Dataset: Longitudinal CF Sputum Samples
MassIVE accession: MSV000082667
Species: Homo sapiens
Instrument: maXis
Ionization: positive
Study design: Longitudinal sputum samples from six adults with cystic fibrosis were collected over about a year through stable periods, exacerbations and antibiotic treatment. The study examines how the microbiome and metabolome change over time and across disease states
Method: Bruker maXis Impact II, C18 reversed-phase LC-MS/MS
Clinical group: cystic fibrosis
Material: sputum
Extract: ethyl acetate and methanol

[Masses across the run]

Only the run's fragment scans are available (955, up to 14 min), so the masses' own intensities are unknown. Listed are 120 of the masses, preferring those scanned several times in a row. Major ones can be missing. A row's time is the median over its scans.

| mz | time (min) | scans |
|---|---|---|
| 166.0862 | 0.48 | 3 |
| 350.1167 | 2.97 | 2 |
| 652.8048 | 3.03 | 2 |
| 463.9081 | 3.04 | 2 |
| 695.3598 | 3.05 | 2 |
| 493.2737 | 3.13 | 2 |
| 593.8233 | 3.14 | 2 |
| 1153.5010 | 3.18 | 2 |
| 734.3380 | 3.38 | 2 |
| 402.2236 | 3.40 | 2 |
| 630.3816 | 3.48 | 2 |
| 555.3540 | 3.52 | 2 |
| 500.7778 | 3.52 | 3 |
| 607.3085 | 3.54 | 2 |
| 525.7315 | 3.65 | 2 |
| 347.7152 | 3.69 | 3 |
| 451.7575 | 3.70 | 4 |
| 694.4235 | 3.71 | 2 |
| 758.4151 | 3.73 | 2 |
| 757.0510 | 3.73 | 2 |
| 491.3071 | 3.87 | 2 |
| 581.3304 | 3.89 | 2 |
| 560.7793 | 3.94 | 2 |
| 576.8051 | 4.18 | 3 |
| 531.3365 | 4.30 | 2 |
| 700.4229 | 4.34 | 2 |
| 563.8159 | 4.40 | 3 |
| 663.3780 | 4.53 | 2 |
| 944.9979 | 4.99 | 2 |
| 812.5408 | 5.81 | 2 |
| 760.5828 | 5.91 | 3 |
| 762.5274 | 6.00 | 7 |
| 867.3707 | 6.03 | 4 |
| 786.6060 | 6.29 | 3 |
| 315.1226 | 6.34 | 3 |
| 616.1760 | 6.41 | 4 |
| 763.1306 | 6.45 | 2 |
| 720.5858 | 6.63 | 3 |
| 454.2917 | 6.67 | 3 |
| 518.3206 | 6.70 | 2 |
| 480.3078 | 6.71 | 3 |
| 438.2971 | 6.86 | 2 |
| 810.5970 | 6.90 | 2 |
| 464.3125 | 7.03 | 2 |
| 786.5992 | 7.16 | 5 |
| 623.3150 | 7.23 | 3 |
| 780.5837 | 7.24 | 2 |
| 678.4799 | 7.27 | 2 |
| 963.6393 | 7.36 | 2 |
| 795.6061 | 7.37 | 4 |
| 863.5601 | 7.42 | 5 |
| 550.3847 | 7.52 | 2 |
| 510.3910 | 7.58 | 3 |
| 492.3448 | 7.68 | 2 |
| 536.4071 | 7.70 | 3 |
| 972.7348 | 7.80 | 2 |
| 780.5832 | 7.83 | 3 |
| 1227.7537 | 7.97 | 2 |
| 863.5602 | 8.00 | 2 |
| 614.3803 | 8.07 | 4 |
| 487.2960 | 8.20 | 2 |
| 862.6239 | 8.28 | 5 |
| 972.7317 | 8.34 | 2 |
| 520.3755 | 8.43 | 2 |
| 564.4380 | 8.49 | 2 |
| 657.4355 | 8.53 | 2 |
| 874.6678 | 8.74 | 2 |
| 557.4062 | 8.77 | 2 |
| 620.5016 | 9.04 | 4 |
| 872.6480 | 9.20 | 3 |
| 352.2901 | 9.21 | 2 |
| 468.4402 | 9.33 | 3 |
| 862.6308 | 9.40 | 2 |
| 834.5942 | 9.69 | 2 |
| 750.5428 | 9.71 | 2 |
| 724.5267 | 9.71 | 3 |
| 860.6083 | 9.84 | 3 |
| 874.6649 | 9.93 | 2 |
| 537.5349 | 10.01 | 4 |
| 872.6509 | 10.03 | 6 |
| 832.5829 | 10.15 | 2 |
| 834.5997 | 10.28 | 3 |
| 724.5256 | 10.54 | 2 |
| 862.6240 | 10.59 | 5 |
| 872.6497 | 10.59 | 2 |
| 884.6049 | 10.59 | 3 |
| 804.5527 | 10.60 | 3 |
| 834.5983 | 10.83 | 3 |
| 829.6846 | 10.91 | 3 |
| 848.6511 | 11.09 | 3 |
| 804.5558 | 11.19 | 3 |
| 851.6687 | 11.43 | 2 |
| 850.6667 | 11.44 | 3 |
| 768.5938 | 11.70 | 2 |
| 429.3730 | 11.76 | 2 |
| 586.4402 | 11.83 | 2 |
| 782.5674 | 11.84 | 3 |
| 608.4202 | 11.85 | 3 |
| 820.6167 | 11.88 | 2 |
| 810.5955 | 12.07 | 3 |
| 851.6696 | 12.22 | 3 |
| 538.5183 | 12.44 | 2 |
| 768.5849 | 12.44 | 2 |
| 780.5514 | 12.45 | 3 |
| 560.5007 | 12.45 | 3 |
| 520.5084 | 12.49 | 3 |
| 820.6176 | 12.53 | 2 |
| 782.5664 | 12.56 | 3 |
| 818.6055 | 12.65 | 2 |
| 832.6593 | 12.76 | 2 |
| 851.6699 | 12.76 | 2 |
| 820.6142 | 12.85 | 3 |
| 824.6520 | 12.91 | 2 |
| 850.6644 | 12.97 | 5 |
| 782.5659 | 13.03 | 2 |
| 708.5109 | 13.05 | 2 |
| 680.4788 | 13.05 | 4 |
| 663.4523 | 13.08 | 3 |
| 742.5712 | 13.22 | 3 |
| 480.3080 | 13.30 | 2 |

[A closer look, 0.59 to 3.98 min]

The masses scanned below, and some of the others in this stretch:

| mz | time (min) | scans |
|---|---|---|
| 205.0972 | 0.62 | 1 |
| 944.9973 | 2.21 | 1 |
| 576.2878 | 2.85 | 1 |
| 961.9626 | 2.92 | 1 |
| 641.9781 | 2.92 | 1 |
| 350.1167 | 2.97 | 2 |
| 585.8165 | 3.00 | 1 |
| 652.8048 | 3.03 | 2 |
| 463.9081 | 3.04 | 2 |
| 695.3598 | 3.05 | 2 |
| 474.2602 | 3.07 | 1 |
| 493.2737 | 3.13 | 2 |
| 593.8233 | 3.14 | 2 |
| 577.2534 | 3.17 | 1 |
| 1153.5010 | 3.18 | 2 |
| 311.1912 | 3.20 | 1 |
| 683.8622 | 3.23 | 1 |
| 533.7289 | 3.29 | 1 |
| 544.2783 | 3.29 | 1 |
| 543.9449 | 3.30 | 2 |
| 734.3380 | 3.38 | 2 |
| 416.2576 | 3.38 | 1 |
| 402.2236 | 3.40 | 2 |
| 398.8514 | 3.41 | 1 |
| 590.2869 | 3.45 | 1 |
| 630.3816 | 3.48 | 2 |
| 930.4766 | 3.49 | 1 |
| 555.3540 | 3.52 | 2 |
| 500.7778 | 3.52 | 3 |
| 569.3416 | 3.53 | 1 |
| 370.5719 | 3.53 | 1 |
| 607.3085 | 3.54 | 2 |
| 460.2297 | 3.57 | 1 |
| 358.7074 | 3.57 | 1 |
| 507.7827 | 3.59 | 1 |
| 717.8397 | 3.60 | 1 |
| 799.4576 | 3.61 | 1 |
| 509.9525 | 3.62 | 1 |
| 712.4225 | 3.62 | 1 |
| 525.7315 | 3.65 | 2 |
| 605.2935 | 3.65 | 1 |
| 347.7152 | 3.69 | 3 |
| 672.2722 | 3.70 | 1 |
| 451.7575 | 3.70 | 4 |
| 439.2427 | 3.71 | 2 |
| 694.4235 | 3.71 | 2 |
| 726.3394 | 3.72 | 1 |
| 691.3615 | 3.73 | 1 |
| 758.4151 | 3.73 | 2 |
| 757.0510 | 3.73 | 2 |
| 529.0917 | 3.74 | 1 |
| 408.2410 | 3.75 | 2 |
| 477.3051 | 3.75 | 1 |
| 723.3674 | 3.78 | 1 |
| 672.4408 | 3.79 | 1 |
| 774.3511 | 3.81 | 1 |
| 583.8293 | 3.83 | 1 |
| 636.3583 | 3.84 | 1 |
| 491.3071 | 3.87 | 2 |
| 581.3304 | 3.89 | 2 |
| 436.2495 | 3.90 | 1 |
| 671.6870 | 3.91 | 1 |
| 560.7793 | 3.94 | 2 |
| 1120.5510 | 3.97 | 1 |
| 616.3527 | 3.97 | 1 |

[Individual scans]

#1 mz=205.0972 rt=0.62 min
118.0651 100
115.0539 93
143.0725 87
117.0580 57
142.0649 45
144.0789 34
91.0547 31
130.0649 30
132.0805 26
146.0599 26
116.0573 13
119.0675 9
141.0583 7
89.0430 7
C11H13N2O2+; most likely C11H12N2O2 as [M+H]+. No structure assigned.
Annotated peaks: 91.0547 C7H7+; 115.0539 C9H7+ loss of C2H6N2O2; 117.0580 C8H7N+•; 118.0651 C8H8N+ loss of C3H5NO2; 130.0649 C9H8N+ loss of C2H5NO2; 132.0805 C9H10N+ loss of C2H3NO2; 142.0649 C10H8N+ loss of CH5NO2; 143.0725 C10H9N+•; 146.0599 C9H8NO+ loss of C2H5NO
Chance of each structure for C11H12N2O2 [M+H]+: Tryptophan, NC(Cc1c[nH]c2ccccc12)C(=O)O: 12%; something else: 88%

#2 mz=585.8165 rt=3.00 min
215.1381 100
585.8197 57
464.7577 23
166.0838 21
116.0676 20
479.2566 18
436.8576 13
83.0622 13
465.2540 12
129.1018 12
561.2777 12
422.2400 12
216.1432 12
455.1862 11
No confident formula. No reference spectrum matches.

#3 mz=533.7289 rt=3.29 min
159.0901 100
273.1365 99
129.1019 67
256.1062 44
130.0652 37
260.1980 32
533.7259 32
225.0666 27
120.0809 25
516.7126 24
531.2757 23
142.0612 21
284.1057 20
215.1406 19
Low-mass fragments fit 130.0652 C9H8N+, 120.0809 C8H10N+. Often a marker: 130.0652 (indole methylene), 120.0809 (phenylalanine immonium); isomers are possible. No confident formula. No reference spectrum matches.

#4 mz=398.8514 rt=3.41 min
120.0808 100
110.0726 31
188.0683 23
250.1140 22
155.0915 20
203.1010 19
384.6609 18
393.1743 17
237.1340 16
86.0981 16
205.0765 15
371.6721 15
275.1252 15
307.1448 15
Low-mass fragments fit 120.0808 C8H10N+. Often a marker: 120.0808 (phenylalanine immonium); isomers are possible. No confident formula. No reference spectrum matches.

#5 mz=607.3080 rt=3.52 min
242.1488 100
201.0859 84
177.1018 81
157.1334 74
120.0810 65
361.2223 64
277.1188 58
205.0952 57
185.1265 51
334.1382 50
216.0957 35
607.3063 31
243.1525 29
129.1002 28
C28H43N6O9+; most likely C28H42N6O9 as [M+H]+. No structure assigned.
Annotated peaks: 120.0810 C8H10N+; 157.1334 C8H17N2O+; 177.1018 C10H13N2O+; 201.0859 C8H13N2O4+; 216.0957 C6H12N6O3+•; 242.1488 C11H20N3O3+; 334.1382 C16H20N3O5+
Chance of each structure for C28H42N6O9 [M+H]+: CC(C)CC(NC(=O)C(C)N)C(=O)NCC(=O)NC(Cc1ccccc1)C(=O)NC(CCC(=O)O)C(=O)NC(C)C(=O)O (in silico): 11%; something else: 89%

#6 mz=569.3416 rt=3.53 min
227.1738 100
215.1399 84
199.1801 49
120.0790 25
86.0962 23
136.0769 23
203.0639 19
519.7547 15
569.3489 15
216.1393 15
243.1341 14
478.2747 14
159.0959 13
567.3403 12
Low-mass fragments fit 86.0962 C5H12N+. Often a marker: 86.0962 (leucine or isoleucine immonium); isomers are possible. No confident formula. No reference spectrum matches.

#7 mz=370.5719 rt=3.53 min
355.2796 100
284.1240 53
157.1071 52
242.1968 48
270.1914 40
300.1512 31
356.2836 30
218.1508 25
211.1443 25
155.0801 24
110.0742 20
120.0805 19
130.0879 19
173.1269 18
Low-mass fragments fit 120.0805 C8H10N+. Often a marker: 120.0805 (phenylalanine immonium); isomers are possible. No confident formula. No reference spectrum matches.

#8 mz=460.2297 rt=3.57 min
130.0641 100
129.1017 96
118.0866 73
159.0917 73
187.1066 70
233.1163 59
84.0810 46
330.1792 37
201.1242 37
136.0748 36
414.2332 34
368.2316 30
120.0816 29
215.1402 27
Low-mass fragments fit 159.0917 C10H11N2+, 130.0641 C9H8N+, 118.0866 C5H12NO2+, 84.0810 C5H10N+. Often a marker: 159.0917 (tryptophan immonium), 130.0641 (indole methylene), 84.0810 (lysine or pipecolate immonium); isomers are possible. No confident formula. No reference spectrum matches.

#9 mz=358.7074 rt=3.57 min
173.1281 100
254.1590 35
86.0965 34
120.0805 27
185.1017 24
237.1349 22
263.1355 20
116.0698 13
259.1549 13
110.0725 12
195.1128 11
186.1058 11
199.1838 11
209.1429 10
Low-mass fragments fit 120.0805 C8H10N+, 116.0698 C5H10NO2+, 86.0965 C5H12N+. Often a marker: 120.0805 (phenylalanine immonium), 86.0965 (leucine or isoleucine immonium); isomers are possible. No confident formula. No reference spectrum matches.

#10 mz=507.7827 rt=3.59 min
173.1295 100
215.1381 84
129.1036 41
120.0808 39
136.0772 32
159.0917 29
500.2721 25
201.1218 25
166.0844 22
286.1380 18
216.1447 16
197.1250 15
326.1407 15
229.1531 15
Low-mass fragments fit 159.0917 C10H11N2+, 120.0808 C8H10N+. Often a marker: 159.0917 (tryptophan immonium), 120.0808 (phenylalanine immonium); isomers are possible. No confident formula. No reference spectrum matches.

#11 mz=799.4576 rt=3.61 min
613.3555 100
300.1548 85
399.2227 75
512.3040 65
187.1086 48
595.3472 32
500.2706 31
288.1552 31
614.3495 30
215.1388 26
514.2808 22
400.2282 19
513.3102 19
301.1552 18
Best ion formula, uncertain: C35H61N10O11+. The selected precursor is its M+2 isotope peak.

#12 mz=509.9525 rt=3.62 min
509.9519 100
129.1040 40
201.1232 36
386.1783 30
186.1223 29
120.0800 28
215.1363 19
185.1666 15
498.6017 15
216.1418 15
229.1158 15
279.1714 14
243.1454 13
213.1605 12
Low-mass fragments fit 120.0800 C8H10N+. Often a marker: 120.0800 (phenylalanine immonium); isomers are possible. No confident formula. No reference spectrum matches.

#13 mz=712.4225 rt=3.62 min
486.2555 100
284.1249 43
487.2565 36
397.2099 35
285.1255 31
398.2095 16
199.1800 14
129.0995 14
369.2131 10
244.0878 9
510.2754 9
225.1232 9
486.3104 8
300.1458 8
C33H58N7O10+; most likely C33H57N7O10 as [M+H]+. No structure assigned. This scan alone may not settle the call.
Annotated peaks: 199.1800 C11H23N2O+; 225.1232 C11H17N2O3+; 300.1458 C15H18N5O2+; 397.2099 C20H31NO7+•; 486.2555 C21H36N5O8+; 510.2754 C20H40N5O10+

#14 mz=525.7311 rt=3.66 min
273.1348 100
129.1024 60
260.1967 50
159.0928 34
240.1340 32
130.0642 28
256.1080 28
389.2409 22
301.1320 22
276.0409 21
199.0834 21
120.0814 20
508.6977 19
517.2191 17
Low-mass fragments fit 130.0642 C9H8N+, 129.1024 C6H13N2O+, 120.0814 C8H10N+. Often a marker: 130.0642 (indole methylene), 120.0814 (phenylalanine immonium); isomers are possible. No confident formula. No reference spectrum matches.

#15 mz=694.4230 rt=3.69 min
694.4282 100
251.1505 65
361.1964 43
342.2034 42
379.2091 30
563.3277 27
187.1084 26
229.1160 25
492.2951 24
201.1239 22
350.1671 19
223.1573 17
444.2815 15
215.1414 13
C32H56N9O8+; most likely C32H55N9O8 as [M+H]+. No structure assigned.
Annotated peaks: 187.1084 C8H15N2O3+; 201.1239 C9H17N2O3+; 223.1573 C13H21NO2+•; 251.1505 C12H19N4O2+; 563.3277 C26H43N8O6+; 694.4282 C32H56N9O8+ precursor

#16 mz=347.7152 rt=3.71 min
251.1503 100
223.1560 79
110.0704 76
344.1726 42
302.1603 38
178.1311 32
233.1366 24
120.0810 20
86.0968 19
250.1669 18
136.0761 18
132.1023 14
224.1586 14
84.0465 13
Low-mass fragments fit 136.0761 C8H10NO+, 132.1023 C6H14NO2+, 120.0810 C8H10N+, 110.0704 C5H8N3+, 86.0968 C5H12N+. Often a marker: 136.0761 (tyrosine immonium), 120.0810 (phenylalanine immonium), 110.0704 (histidine immonium); isomers are possible. No confident formula. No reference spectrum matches.

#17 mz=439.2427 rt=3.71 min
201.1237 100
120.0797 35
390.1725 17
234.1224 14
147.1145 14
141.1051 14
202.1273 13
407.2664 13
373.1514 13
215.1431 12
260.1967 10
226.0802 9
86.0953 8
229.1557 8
Best ion formula, uncertain: C22H35N2O7+. This scan alone may not settle the call.
Annotated peaks: 86.0953 C5H12N+; 120.0797 C8H10N+; 201.1237 C9H17N2O3+; 215.1431 C15H19O+

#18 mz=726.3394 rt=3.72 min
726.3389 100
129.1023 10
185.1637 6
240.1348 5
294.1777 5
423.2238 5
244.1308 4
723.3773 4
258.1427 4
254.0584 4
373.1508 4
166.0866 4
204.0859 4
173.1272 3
Formula C39H44FN7O6 ([M+H]+), rings plus double bonds: 21. No structure assigned.
Annotated peaks: 129.1023 C6H13N2O+; 173.1272 C8H17N2O2+; 185.1637 C10H21N2O+; 294.1777 C10H24N5O5+; 726.3389 C39H45FN7O6+ precursor

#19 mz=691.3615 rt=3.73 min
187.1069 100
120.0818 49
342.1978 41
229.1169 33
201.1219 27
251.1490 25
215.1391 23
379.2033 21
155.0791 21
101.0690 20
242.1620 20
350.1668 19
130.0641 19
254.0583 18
Low-mass fragments fit 130.0641 C9H8N+. Often a marker: 130.0641 (indole methylene); isomers are possible. No confident formula. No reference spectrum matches.

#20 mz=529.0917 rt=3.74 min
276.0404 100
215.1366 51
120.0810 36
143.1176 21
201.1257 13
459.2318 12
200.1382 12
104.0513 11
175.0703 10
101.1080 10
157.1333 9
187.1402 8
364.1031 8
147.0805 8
C20H22N6NaO6S2+; most likely C10H11N3O3S as [2M+Na]+. No structure assigned. Another ion of the same compound would help confirm this.
Annotated peaks: 101.1080 C5H13N2+; 120.0810 C8H10N+; 143.1176 C7H15N2O+; 147.0805 C10H11O+; 157.1333 C8H17N2O+

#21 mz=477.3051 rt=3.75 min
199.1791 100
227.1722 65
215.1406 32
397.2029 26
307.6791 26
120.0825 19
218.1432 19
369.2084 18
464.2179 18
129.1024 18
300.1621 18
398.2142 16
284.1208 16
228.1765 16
Low-mass fragments fit 129.1024 C6H13N2O+. No confident formula. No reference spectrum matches.

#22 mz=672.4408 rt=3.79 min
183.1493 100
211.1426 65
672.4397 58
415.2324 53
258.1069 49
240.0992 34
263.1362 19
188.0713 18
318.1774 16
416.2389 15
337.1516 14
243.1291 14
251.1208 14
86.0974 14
No confident formula. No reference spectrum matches.

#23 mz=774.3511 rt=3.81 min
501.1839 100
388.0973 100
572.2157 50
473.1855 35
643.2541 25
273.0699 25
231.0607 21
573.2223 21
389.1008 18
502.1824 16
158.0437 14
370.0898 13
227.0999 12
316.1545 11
No confident formula. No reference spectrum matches.

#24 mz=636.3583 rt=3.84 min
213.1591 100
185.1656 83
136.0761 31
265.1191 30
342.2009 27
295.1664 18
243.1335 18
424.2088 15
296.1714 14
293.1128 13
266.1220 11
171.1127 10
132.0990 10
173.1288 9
C31H50N5O9+; most likely C31H49N5O9 as [M+H]+. No structure assigned.
Annotated peaks: 136.0761 C8H10NO+; 171.1127 C8H15N2O2+; 173.1288 C8H17N2O2+; 185.1656 C10H21N2O+; 213.1591 C11H21N2O2+; 243.1335 C11H19N2O4+; 265.1191 C13H17N2O4+; 293.1128 C14H17N2O5+; 295.1664 C15H23N2O4+; 342.2009 C16H28N3O5+
Chance of each structure for C31H49N5O9 [M+H]+: CC(C)CC(N)C(=O)NC(C(=O)NC(CCC(=O)O)C(=O)NC(Cc1ccc(O)cc1)C(=O)NC(CC(C)C)C(=O)O)C(C)C (in silico): 5%; CCC(C)C(NC(=O)C(Cc1ccc(O)cc1)NC(=O)C(N)CC(=O)O)C(=O)NC(C(=O)NC(CC(C)C)C(=O)O)C(C)CC: 4%; CC(C)CC(N)C(=O)NC(C(=O)NC(CC(C)C)C(=O)NC(CCC(=O)O)C(=O)NC(Cc1ccc(O)cc1)C(=O)O)C(C)C (in silico): 3%; something else: 88%

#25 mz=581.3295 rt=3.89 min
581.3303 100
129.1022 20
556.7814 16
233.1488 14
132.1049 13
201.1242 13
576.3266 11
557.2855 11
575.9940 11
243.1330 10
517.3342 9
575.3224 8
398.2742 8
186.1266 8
Low-mass fragments fit 129.1022 C6H13N2O+. No confident formula. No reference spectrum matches.

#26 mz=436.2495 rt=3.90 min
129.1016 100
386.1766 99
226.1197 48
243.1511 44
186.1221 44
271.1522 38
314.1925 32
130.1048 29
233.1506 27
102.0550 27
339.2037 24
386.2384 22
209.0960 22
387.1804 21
Low-mass fragments fit 102.0550 C4H8NO2+. No confident formula. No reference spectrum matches.

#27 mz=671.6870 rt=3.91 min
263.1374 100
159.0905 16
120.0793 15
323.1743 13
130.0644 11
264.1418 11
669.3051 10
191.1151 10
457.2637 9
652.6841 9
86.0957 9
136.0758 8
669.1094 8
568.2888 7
Low-mass fragments fit 159.0905 C10H11N2+, 136.0758 C8H10NO+, 130.0644 C9H8N+, 86.0957 C5H12N+. Often a marker: 159.0905 (tryptophan immonium); isomers are possible. No confident formula. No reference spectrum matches.

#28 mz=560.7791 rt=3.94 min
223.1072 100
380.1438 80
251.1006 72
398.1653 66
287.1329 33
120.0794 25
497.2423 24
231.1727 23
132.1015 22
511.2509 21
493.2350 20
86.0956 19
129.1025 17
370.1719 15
Low-mass fragments fit 129.1025 C6H13N2O+, 86.0956 C5H12N+. Often a marker: 86.0956 (leucine or isoleucine immonium); isomers are possible. No confident formula. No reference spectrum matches.

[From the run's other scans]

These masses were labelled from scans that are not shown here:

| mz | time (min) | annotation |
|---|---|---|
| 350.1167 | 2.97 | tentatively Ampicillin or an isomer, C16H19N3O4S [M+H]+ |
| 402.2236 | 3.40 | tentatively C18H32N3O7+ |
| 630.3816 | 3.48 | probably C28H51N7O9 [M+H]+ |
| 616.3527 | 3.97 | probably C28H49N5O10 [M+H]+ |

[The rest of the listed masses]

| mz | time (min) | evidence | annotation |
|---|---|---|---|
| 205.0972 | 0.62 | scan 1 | probably C11H12N2O2 [M+H]+ |
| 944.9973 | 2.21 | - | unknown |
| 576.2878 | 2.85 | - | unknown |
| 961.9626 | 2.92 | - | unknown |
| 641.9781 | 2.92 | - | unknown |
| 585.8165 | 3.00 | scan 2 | unknown |
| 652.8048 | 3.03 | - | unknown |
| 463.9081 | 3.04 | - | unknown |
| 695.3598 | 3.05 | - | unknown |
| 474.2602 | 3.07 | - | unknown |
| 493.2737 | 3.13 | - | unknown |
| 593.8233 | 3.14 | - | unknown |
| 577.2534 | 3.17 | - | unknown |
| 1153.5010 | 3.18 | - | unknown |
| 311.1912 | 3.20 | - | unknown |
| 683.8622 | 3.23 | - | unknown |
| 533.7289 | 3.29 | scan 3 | unknown |
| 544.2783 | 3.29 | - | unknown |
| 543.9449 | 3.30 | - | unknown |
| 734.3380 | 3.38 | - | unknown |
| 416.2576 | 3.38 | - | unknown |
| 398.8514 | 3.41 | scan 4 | unknown |
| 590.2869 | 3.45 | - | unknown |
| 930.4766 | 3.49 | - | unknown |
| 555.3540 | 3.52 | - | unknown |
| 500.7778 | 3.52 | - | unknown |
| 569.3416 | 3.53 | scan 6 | unknown |
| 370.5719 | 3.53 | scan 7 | unknown |
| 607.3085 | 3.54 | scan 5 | probably C28H42N6O9 [M+H]+ |
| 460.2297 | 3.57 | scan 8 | unknown |
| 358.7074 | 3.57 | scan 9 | unknown |
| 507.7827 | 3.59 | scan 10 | unknown |
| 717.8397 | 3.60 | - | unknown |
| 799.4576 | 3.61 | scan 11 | perhaps an isotope peak of C35H61N10O11+ |
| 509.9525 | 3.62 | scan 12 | unknown |
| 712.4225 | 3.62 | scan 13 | probably C33H57N7O10 [M+H]+ |
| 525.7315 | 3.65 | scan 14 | unknown |
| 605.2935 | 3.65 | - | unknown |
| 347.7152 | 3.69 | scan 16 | unknown |
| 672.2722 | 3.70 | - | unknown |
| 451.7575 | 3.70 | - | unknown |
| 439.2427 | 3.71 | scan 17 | tentatively C22H35N2O7+ |
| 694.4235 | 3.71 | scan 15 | probably C32H55N9O8 [M+H]+ |
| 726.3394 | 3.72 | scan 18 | probably C39H44FN7O6 [M+H]+ |
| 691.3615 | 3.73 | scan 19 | unknown |
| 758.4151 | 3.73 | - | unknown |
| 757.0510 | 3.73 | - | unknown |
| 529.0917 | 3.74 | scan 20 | probably C10H11N3O3S [2M+Na]+ |
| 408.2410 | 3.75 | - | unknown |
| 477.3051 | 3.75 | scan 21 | unknown |
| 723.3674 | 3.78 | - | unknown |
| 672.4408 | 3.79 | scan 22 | unknown |
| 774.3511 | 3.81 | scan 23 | unknown |
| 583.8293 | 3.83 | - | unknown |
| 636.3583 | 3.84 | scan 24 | probably C31H49N5O9 [M+H]+ |
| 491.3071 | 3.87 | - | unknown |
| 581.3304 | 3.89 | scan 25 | unknown |
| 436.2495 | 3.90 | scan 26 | unknown |
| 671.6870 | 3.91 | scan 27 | unknown |
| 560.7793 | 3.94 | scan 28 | unknown |
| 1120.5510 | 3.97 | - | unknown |